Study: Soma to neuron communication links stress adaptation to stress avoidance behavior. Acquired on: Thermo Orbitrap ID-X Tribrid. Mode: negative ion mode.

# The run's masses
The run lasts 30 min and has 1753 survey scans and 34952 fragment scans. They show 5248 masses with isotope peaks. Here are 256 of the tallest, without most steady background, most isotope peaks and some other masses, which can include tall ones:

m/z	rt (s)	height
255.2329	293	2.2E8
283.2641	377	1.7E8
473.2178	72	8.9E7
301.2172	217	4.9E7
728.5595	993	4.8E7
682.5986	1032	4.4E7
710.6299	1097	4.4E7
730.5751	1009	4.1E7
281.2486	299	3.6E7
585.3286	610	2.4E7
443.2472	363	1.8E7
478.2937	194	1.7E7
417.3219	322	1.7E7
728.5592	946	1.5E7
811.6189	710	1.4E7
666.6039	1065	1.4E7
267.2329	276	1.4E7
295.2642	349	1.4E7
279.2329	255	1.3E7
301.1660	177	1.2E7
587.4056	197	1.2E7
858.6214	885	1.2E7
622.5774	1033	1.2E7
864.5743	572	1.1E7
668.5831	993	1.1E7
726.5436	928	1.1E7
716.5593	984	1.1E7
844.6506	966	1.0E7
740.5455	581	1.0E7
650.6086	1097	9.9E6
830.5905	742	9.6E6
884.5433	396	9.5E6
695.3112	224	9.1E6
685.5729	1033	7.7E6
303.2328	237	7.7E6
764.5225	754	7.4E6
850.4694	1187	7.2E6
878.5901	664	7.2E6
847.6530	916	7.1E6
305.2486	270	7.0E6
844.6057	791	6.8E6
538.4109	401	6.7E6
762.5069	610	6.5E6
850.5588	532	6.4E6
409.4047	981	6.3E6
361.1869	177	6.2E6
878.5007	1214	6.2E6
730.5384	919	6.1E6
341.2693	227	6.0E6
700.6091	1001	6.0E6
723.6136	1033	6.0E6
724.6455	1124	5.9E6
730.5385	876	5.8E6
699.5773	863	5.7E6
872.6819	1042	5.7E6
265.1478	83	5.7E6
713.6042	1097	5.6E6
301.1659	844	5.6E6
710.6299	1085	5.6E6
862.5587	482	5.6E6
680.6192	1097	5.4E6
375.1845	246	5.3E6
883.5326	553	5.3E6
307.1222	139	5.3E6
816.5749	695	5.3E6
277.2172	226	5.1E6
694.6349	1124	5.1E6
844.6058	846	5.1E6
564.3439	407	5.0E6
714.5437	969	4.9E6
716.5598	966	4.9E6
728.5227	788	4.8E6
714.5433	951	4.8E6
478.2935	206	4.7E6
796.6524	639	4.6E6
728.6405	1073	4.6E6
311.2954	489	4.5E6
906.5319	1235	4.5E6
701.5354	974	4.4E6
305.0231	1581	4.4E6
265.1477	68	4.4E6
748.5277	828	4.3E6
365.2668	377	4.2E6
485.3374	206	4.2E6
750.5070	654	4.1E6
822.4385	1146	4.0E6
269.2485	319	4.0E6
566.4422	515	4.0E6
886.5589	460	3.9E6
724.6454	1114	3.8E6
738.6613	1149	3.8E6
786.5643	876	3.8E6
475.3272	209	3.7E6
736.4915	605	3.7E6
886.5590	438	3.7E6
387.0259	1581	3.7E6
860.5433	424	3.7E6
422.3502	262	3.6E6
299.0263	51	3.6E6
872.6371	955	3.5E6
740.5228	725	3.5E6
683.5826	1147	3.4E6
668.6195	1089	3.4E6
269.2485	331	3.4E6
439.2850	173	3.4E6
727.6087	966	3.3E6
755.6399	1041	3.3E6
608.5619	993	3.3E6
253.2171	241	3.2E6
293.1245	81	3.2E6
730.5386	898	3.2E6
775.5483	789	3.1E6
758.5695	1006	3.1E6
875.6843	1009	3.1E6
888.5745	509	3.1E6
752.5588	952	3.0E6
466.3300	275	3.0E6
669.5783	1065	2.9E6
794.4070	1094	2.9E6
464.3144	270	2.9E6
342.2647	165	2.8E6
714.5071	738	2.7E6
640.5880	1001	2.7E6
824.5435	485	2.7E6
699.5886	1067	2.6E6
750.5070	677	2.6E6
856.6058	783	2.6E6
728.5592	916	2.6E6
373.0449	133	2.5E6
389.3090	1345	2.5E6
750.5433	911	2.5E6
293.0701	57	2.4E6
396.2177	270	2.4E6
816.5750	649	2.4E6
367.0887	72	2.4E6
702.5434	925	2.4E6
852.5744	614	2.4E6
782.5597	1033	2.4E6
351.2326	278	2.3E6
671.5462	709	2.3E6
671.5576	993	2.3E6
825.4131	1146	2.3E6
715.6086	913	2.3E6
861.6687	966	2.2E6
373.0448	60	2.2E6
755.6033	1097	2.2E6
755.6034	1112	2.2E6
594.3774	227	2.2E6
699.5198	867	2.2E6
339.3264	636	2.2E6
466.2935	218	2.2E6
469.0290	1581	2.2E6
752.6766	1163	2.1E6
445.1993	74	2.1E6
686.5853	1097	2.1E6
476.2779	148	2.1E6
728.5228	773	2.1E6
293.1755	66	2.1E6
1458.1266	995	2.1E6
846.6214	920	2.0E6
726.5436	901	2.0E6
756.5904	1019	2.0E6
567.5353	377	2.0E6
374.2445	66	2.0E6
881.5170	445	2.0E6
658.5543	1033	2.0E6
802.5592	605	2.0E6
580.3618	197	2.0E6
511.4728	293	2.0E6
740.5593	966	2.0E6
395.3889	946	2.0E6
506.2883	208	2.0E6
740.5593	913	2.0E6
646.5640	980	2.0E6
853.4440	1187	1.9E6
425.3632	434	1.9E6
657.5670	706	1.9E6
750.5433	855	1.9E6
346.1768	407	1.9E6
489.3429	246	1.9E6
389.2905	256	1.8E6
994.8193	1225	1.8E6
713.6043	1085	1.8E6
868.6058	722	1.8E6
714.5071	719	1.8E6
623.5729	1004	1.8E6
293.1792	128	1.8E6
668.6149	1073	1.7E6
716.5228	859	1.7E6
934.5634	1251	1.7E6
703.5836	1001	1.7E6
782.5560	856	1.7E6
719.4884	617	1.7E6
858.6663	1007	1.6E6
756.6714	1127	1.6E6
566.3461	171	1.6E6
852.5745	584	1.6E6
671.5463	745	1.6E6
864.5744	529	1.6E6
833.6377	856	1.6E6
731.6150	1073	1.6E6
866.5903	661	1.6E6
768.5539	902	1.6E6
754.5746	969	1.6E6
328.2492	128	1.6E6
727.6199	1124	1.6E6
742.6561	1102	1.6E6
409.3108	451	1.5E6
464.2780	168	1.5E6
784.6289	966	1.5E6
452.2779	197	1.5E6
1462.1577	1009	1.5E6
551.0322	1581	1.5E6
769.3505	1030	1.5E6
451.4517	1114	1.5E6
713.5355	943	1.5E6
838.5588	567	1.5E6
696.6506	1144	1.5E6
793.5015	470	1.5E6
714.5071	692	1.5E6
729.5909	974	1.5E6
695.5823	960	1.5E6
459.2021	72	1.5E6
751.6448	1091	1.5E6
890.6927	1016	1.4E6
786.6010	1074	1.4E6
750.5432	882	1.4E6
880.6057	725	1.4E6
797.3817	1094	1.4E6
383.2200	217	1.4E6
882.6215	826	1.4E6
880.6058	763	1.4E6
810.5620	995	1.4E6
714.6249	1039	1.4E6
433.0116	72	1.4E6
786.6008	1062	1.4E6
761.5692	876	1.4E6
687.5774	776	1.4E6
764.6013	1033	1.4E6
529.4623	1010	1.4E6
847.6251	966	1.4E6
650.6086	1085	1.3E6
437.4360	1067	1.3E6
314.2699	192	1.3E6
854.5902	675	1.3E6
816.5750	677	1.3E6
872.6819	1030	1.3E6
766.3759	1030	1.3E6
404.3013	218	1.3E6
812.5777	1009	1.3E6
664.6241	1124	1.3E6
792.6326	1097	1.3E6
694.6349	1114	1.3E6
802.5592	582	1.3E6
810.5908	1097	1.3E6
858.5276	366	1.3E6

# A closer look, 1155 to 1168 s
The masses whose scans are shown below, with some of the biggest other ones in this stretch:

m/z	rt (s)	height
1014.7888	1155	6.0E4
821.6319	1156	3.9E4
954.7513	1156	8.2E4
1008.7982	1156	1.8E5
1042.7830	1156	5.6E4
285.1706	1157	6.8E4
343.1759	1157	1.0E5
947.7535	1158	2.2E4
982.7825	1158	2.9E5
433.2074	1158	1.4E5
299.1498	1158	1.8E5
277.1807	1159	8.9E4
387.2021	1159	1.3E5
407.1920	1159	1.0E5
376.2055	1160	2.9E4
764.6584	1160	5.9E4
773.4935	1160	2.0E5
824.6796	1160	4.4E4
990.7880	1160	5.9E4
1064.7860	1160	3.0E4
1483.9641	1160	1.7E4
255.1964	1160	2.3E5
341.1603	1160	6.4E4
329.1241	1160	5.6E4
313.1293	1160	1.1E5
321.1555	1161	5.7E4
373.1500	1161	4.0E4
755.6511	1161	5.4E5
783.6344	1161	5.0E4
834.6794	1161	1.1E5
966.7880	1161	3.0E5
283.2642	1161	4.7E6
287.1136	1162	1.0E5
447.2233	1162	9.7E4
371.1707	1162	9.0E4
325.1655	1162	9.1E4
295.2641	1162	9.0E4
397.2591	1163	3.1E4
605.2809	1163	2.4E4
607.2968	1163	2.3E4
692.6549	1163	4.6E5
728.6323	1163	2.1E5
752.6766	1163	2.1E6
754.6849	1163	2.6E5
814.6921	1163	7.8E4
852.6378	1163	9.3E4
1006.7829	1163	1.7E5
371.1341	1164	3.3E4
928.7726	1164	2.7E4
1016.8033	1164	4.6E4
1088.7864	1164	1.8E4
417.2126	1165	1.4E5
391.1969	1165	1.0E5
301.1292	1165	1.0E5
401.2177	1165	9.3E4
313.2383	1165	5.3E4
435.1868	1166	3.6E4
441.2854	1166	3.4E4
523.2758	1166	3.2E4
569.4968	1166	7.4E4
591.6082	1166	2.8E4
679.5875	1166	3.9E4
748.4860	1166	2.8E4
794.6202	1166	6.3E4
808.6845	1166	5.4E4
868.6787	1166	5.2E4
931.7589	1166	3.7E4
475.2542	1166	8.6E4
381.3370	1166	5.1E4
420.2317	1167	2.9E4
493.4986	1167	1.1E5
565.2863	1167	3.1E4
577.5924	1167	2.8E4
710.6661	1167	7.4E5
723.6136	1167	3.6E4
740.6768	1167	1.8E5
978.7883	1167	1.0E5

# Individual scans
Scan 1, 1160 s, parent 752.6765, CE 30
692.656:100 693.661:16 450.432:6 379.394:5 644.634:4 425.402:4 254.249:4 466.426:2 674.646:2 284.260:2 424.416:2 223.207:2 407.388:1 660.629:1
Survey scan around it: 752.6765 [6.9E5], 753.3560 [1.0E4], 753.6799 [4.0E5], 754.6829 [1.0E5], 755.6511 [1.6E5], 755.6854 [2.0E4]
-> C46H90NO6-; most likely C44H87NO4 as [M+CH3COO]-. No structure assigned. Likely class: Sphingolipids.

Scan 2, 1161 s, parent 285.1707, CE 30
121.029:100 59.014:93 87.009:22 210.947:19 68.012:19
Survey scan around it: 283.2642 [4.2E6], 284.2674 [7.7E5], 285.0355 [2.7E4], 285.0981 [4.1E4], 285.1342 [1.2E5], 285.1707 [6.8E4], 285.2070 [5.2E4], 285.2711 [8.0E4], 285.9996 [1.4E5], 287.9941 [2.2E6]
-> Ion formula probably C15H25O5-. The spectrum may be mixed.

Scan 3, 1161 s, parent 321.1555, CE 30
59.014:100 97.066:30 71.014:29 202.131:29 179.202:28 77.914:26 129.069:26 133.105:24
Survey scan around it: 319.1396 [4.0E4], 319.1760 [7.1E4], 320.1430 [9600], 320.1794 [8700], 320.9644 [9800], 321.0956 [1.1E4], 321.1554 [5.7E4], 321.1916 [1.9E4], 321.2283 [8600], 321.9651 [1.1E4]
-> Ion formula probably C14H25O8-. A better scan would help confirm this.

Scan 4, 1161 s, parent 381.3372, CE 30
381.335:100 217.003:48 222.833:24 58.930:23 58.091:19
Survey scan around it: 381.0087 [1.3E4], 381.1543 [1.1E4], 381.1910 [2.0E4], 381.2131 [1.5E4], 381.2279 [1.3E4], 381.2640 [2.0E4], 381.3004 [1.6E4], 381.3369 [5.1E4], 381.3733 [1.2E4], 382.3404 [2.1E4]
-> Ion formula probably C24H45O3-. Possibly formed in the source. Some main peaks are unassigned, so the spectrum may be mixed. The spectrum may be mixed.

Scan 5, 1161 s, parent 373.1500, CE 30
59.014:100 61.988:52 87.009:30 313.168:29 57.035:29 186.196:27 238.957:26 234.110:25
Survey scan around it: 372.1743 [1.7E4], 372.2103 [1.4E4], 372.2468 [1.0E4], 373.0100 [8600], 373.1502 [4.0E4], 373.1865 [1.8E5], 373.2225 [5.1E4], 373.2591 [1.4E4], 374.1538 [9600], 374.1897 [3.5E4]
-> Ion formula probably C17H25O9-. This ion alone may not settle the call. The spectrum may be mixed.

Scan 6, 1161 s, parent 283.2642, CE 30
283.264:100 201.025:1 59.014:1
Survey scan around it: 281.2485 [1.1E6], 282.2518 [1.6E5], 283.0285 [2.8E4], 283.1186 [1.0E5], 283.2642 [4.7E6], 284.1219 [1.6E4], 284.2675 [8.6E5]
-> Composition C18H35O2-; not identified further.

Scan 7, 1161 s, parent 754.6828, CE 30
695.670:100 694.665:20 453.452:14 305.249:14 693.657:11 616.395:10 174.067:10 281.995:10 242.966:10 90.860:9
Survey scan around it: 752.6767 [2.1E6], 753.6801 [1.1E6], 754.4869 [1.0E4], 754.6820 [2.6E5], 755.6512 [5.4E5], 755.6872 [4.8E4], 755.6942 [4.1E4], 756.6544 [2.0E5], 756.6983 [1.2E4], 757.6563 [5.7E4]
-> Ion formula probably C46H90NO6-. The selected precursor is its M+2 isotope peak.

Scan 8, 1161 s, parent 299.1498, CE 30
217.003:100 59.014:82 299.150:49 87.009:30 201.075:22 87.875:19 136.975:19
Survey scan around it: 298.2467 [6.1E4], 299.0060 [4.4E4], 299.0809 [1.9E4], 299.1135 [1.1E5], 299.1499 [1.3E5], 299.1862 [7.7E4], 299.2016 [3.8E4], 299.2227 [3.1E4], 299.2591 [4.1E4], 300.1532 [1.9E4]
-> Composition C15H23O6-; not identified further. This ion alone may not settle the call. The spectrum may be mixed.

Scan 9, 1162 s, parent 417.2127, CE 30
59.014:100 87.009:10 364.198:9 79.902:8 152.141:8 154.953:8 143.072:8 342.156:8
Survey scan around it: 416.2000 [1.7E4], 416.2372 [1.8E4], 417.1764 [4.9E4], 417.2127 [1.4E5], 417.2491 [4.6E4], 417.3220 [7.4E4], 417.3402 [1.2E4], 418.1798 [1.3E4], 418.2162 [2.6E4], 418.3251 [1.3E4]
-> Ion formula probably C20H33O9-. A better scan would help confirm this. The spectrum may be mixed.

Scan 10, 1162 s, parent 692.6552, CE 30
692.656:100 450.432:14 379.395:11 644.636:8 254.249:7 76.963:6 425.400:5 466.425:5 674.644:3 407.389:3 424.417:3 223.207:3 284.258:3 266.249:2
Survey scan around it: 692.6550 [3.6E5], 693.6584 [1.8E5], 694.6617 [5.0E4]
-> Elutes with scan 1, and together they fit one molecule, C44H87NO4, as [M+CH3COO]- there and [M-H]- here. The ion is then C44H86NO4-.

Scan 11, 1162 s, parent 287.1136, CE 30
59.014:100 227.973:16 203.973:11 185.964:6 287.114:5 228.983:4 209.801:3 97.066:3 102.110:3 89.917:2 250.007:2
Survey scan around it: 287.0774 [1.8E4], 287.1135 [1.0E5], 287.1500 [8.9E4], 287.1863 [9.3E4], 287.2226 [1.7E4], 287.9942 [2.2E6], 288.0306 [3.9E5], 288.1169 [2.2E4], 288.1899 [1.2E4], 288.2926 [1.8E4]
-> Ion formula probably C13H19O7-. This ion alone may not settle the call. The spectrum may be mixed.

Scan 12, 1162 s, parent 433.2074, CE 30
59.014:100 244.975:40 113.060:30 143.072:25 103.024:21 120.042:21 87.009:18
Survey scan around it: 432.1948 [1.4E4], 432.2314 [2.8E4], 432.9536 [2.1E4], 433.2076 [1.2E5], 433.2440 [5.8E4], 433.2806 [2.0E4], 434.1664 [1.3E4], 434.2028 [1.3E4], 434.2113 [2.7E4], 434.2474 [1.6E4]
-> Ion formula probably C20H33O10-. A better scan would help confirm this.

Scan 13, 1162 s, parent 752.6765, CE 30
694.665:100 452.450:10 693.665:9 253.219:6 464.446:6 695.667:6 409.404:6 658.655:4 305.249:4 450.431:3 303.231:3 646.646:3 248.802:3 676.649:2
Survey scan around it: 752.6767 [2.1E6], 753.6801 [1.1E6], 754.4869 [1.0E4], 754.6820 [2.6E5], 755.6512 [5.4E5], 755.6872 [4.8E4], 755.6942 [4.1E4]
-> Ion formula probably C46H90NO6-. This ion alone may not settle the call.

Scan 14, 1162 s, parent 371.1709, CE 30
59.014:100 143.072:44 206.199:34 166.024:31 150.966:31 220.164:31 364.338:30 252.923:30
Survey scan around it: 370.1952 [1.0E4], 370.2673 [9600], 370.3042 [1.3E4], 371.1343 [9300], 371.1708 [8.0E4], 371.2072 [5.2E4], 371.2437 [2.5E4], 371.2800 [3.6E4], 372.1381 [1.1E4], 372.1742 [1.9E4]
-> Composition C18H27O8-; not identified further. A better scan would help confirm this. Some main peaks are unassigned, so the spectrum may be mixed. The spectrum may be mixed.

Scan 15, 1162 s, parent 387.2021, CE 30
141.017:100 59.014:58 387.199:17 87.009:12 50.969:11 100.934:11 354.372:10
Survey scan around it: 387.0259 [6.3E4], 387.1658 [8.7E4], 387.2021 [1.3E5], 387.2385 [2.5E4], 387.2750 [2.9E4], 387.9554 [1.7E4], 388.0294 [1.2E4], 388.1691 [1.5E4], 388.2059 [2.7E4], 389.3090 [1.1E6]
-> Ion formula probably C19H31O8-. This ion alone may not settle the call. Some main peaks are unassigned, so the spectrum may be mixed. The spectrum may be mixed.

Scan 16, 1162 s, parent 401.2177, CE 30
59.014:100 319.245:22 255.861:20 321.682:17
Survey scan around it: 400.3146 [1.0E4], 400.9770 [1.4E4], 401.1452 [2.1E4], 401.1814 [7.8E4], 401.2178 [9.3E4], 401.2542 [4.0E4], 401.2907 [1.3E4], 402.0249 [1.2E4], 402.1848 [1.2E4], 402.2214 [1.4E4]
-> Ion formula probably C20H33O8-. The spectrum may be mixed.

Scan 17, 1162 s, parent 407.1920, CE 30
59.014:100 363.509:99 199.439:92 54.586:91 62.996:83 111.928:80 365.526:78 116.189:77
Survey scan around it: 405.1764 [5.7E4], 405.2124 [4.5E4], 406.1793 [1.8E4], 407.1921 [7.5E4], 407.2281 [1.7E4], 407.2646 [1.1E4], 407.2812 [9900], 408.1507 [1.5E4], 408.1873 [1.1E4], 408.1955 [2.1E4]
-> Ion formula probably C18H31O10-. A better scan would help confirm this. Some main peaks are unassigned, so the spectrum may be mixed.

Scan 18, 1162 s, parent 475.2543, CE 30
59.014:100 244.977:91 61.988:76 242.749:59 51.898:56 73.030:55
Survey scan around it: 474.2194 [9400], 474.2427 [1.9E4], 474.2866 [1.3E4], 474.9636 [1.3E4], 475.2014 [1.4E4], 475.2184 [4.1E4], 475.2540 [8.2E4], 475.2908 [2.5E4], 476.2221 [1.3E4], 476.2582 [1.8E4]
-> Ion formula probably C23H39O10-. A better scan would help confirm this. The spectrum may be mixed.

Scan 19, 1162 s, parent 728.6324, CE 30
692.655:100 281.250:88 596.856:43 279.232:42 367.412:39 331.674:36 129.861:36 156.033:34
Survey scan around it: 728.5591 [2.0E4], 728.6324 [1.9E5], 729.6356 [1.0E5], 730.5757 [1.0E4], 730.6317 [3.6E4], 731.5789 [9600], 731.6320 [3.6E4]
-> Comes out with scan 1, and together they fit one molecule, C44H87NO4, as [M+CH3COO]- there and [M+Cl]- here. That would make the ion C44H87ClNO4-.

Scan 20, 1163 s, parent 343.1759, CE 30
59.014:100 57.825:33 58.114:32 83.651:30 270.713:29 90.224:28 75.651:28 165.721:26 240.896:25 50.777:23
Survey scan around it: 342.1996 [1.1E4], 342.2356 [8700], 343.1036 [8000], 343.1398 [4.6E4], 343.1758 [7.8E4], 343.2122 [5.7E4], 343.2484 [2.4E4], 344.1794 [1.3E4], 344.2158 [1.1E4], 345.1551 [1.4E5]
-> Composition C17H27O7-; not identified further. Some main peaks are unassigned, so the spectrum may be mixed. The spectrum may be mixed.

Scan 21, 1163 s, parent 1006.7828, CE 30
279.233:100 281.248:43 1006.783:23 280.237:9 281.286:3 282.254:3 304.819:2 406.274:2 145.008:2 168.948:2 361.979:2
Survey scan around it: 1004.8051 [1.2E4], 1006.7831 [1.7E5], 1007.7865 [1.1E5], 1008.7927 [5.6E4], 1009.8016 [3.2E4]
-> C59H109NO9P-; most likely C59H110NO9P as [M-H]-. No structure assigned. Likely class: Glycerophospholipids.
Ranked candidates for C59H110NO9P [M-H]-:
CCCCCC=CCC=CCCCCCCCC(=O)OCC(COP(=O)(O)OCCNC(=O)CCCCCCCCCCCCCCCCC)OC(=O)CCCCCCCC=CCCCCCCCC: 29%
not listed: 71%

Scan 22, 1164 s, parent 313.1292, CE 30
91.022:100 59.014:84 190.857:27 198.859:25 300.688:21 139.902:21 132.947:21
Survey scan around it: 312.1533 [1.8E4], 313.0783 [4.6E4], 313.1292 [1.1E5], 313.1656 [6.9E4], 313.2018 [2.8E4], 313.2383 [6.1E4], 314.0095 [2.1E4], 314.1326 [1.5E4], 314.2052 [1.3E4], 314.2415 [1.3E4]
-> Ion formula probably C15H21O7-. This ion alone may not settle the call. Some main peaks are unassigned, so the spectrum may be mixed. The spectrum may be mixed.

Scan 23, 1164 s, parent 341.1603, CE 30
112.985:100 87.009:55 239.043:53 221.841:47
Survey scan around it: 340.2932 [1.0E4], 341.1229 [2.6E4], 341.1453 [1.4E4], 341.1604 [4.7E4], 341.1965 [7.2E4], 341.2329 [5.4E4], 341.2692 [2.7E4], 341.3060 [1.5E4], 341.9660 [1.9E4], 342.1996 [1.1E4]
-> Ion formula probably C17H25O7-. This ion alone may not settle the call. Some main peaks are unassigned, so the spectrum may be mixed. The spectrum may be mixed.

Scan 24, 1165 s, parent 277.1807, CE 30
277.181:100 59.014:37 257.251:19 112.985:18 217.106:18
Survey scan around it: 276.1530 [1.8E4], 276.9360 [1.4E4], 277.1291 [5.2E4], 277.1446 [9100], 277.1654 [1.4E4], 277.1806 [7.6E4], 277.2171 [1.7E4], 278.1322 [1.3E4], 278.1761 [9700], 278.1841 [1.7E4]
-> Ion formula probably C17H25O3-. The spectrum may be mixed.

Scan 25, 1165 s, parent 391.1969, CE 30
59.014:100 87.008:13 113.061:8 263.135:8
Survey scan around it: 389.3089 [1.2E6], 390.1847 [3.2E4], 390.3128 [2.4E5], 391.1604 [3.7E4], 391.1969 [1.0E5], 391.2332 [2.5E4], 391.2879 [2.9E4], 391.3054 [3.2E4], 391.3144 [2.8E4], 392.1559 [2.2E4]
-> Ion formula probably C18H31O9-. The spectrum may be mixed.

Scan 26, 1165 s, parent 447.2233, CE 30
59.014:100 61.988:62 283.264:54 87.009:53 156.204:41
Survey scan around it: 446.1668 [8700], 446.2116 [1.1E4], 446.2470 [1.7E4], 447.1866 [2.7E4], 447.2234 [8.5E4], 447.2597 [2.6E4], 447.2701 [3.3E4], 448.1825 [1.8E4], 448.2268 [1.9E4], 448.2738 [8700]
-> Ion formula probably C21H35O10-. A better scan would help confirm this. The spectrum may be mixed.

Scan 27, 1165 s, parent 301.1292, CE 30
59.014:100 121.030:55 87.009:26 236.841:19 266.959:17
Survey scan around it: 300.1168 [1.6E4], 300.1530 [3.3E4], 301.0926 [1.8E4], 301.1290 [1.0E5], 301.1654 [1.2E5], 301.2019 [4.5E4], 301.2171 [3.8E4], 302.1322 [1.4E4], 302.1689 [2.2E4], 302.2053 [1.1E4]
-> Ion formula probably C14H21O7-. The spectrum may be mixed.

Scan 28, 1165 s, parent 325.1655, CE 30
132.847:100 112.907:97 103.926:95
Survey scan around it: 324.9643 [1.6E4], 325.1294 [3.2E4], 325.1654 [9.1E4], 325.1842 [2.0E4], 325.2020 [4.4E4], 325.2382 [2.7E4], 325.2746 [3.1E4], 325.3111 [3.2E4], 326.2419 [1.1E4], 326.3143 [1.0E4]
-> Ion formula probably C17H25O6-. A better scan would help confirm this. The spectrum may be mixed.

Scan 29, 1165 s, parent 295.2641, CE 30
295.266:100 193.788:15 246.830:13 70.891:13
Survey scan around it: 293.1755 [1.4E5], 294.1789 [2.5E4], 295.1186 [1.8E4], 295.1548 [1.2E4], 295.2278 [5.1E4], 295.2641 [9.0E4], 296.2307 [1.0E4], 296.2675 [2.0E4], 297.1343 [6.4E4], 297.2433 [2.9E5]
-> Composition C19H35O2-; not identified further. Possibly formed in the source.

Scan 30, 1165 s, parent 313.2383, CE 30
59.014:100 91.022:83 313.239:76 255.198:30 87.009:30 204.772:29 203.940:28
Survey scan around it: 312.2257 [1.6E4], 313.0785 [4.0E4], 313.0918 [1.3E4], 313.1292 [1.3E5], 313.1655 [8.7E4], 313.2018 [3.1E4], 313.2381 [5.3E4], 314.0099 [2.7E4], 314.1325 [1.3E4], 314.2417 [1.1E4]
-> Ion formula probably C18H33O4-. The spectrum may be mixed.

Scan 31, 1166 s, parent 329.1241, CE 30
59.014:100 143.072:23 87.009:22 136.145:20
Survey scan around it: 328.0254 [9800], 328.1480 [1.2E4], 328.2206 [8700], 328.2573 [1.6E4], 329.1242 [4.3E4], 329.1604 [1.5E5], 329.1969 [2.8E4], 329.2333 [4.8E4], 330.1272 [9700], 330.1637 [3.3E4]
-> Ion formula probably C15H21O8-. A better scan would help confirm this. The spectrum may be mixed.

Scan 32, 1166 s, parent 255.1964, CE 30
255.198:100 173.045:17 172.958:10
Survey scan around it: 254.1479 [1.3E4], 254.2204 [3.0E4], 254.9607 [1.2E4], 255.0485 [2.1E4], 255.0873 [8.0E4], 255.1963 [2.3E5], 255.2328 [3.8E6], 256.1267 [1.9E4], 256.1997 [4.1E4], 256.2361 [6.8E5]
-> Composition C15H27O3-; not identified further. A better scan would help confirm this. The spectrum may be mixed.

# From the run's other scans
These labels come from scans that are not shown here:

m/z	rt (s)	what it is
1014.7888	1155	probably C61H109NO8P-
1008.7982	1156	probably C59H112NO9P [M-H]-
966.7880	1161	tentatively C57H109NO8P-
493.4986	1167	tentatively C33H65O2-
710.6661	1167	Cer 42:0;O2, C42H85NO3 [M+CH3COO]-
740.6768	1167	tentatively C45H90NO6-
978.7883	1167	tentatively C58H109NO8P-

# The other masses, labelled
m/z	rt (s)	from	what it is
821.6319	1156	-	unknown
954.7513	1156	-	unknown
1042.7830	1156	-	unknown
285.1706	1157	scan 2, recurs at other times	tentatively C15H25O5- (the spectrum may be mixed) (perhaps background, or a peak's tail)
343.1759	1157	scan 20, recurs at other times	probably C17H27O7- (the spectrum may be mixed) (perhaps background, or a peak's tail)
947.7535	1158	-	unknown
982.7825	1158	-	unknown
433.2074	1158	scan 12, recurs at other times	tentatively C20H33O10- (perhaps background, or a peak's tail)
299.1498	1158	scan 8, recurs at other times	probably C15H23O6- (the spectrum may be mixed) (perhaps background, or a peak's tail)
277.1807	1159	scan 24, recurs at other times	tentatively C17H25O3- (the spectrum may be mixed) (perhaps background, or a peak's tail)
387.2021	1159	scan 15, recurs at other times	tentatively C19H31O8- (the spectrum may be mixed) (perhaps background, or a peak's tail)
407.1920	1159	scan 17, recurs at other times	tentatively C18H31O10- (the spectrum may be mixed) (perhaps background, or a peak's tail)
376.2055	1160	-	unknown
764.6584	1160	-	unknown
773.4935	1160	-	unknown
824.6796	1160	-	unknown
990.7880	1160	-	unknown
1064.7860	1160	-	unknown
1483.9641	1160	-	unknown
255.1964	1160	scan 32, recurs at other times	probably C15H27O3- (the spectrum may be mixed) (perhaps background, or a peak's tail)
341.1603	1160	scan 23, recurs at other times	tentatively C17H25O7- (the spectrum may be mixed) (perhaps background, or a peak's tail)
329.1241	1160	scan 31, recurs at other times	tentatively C15H21O8- (the spectrum may be mixed) (perhaps background, or a peak's tail)
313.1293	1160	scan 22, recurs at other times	tentatively C15H21O7- (the spectrum may be mixed) (perhaps background, or a peak's tail)
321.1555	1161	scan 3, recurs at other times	tentatively C14H25O8- (perhaps background, or a peak's tail)
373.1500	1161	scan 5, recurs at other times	tentatively C17H25O9- (the spectrum may be mixed) (perhaps background, or a peak's tail)
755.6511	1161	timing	probably [M+NO3]- of the molecule that gives 752.6766 (C44H87NO4)
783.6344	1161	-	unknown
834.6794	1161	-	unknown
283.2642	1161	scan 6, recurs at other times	probably C18H35O2- (perhaps background, or a peak's tail)
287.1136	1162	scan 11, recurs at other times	tentatively C13H19O7- (the spectrum may be mixed) (perhaps background, or a peak's tail)
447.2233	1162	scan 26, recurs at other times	tentatively C21H35O10- (the spectrum may be mixed) (perhaps background, or a peak's tail)
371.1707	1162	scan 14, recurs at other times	probably C18H27O8- (the spectrum may be mixed) (perhaps background, or a peak's tail)
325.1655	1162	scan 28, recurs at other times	tentatively C17H25O6- (the spectrum may be mixed) (perhaps background, or a peak's tail)
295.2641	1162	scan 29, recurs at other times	probably C19H35O2- (perhaps background, or a peak's tail)
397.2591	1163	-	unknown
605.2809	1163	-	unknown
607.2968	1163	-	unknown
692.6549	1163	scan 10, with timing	probably [M-H]- of the molecule that gives 752.6766 (C44H87NO4)
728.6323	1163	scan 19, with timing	probably [M+Cl]- of the molecule that gives 752.6766 (C44H87NO4)
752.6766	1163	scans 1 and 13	probably C44H87NO4 [M+CH3COO]-
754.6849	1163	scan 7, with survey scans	probably an isotope peak of 752.6766
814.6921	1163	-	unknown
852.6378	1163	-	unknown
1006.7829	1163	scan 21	probably C59H110NO9P [M-H]-
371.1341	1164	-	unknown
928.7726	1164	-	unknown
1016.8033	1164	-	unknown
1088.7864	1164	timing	probably [M-H+CH3COONa]- of the molecule that gives 1006.7829 (C59H110NO9P)
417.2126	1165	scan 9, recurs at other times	tentatively C20H33O9- (the spectrum may be mixed) (perhaps background, or a peak's tail)
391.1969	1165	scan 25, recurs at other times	tentatively C18H31O9- (the spectrum may be mixed) (perhaps background, or a peak's tail)
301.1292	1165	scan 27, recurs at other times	tentatively C14H21O7- (the spectrum may be mixed) (perhaps background, or a peak's tail)
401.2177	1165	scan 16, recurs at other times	tentatively C20H33O8- (the spectrum may be mixed) (perhaps background, or a peak's tail)
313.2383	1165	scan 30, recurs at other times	tentatively C18H33O4- (the spectrum may be mixed) (perhaps background, or a peak's tail)
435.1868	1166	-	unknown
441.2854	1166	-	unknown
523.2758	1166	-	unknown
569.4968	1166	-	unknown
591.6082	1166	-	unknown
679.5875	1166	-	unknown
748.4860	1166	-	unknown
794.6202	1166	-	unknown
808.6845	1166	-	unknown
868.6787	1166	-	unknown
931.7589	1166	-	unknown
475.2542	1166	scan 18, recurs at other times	tentatively C23H39O10- (the spectrum may be mixed) (perhaps background, or a peak's tail)
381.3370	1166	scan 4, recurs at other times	tentatively C24H45O3- (the spectrum may be mixed) (perhaps background, or a peak's tail)
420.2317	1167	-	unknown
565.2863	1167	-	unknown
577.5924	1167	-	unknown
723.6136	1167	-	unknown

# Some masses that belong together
- At 1163 s, 4 masses probably come from one molecule, C44H87NO4: 752.6766 [M+CH3COO]-, 692.6549 [M-H]-, 728.6323 [M+Cl]- and 755.6511 [M+NO3]-.
- At 1163 s, 2 masses probably come from one molecule, C59H110NO9P: 1006.7829 [M-H]- and 1088.7864 [M-H+CH3COONa]-.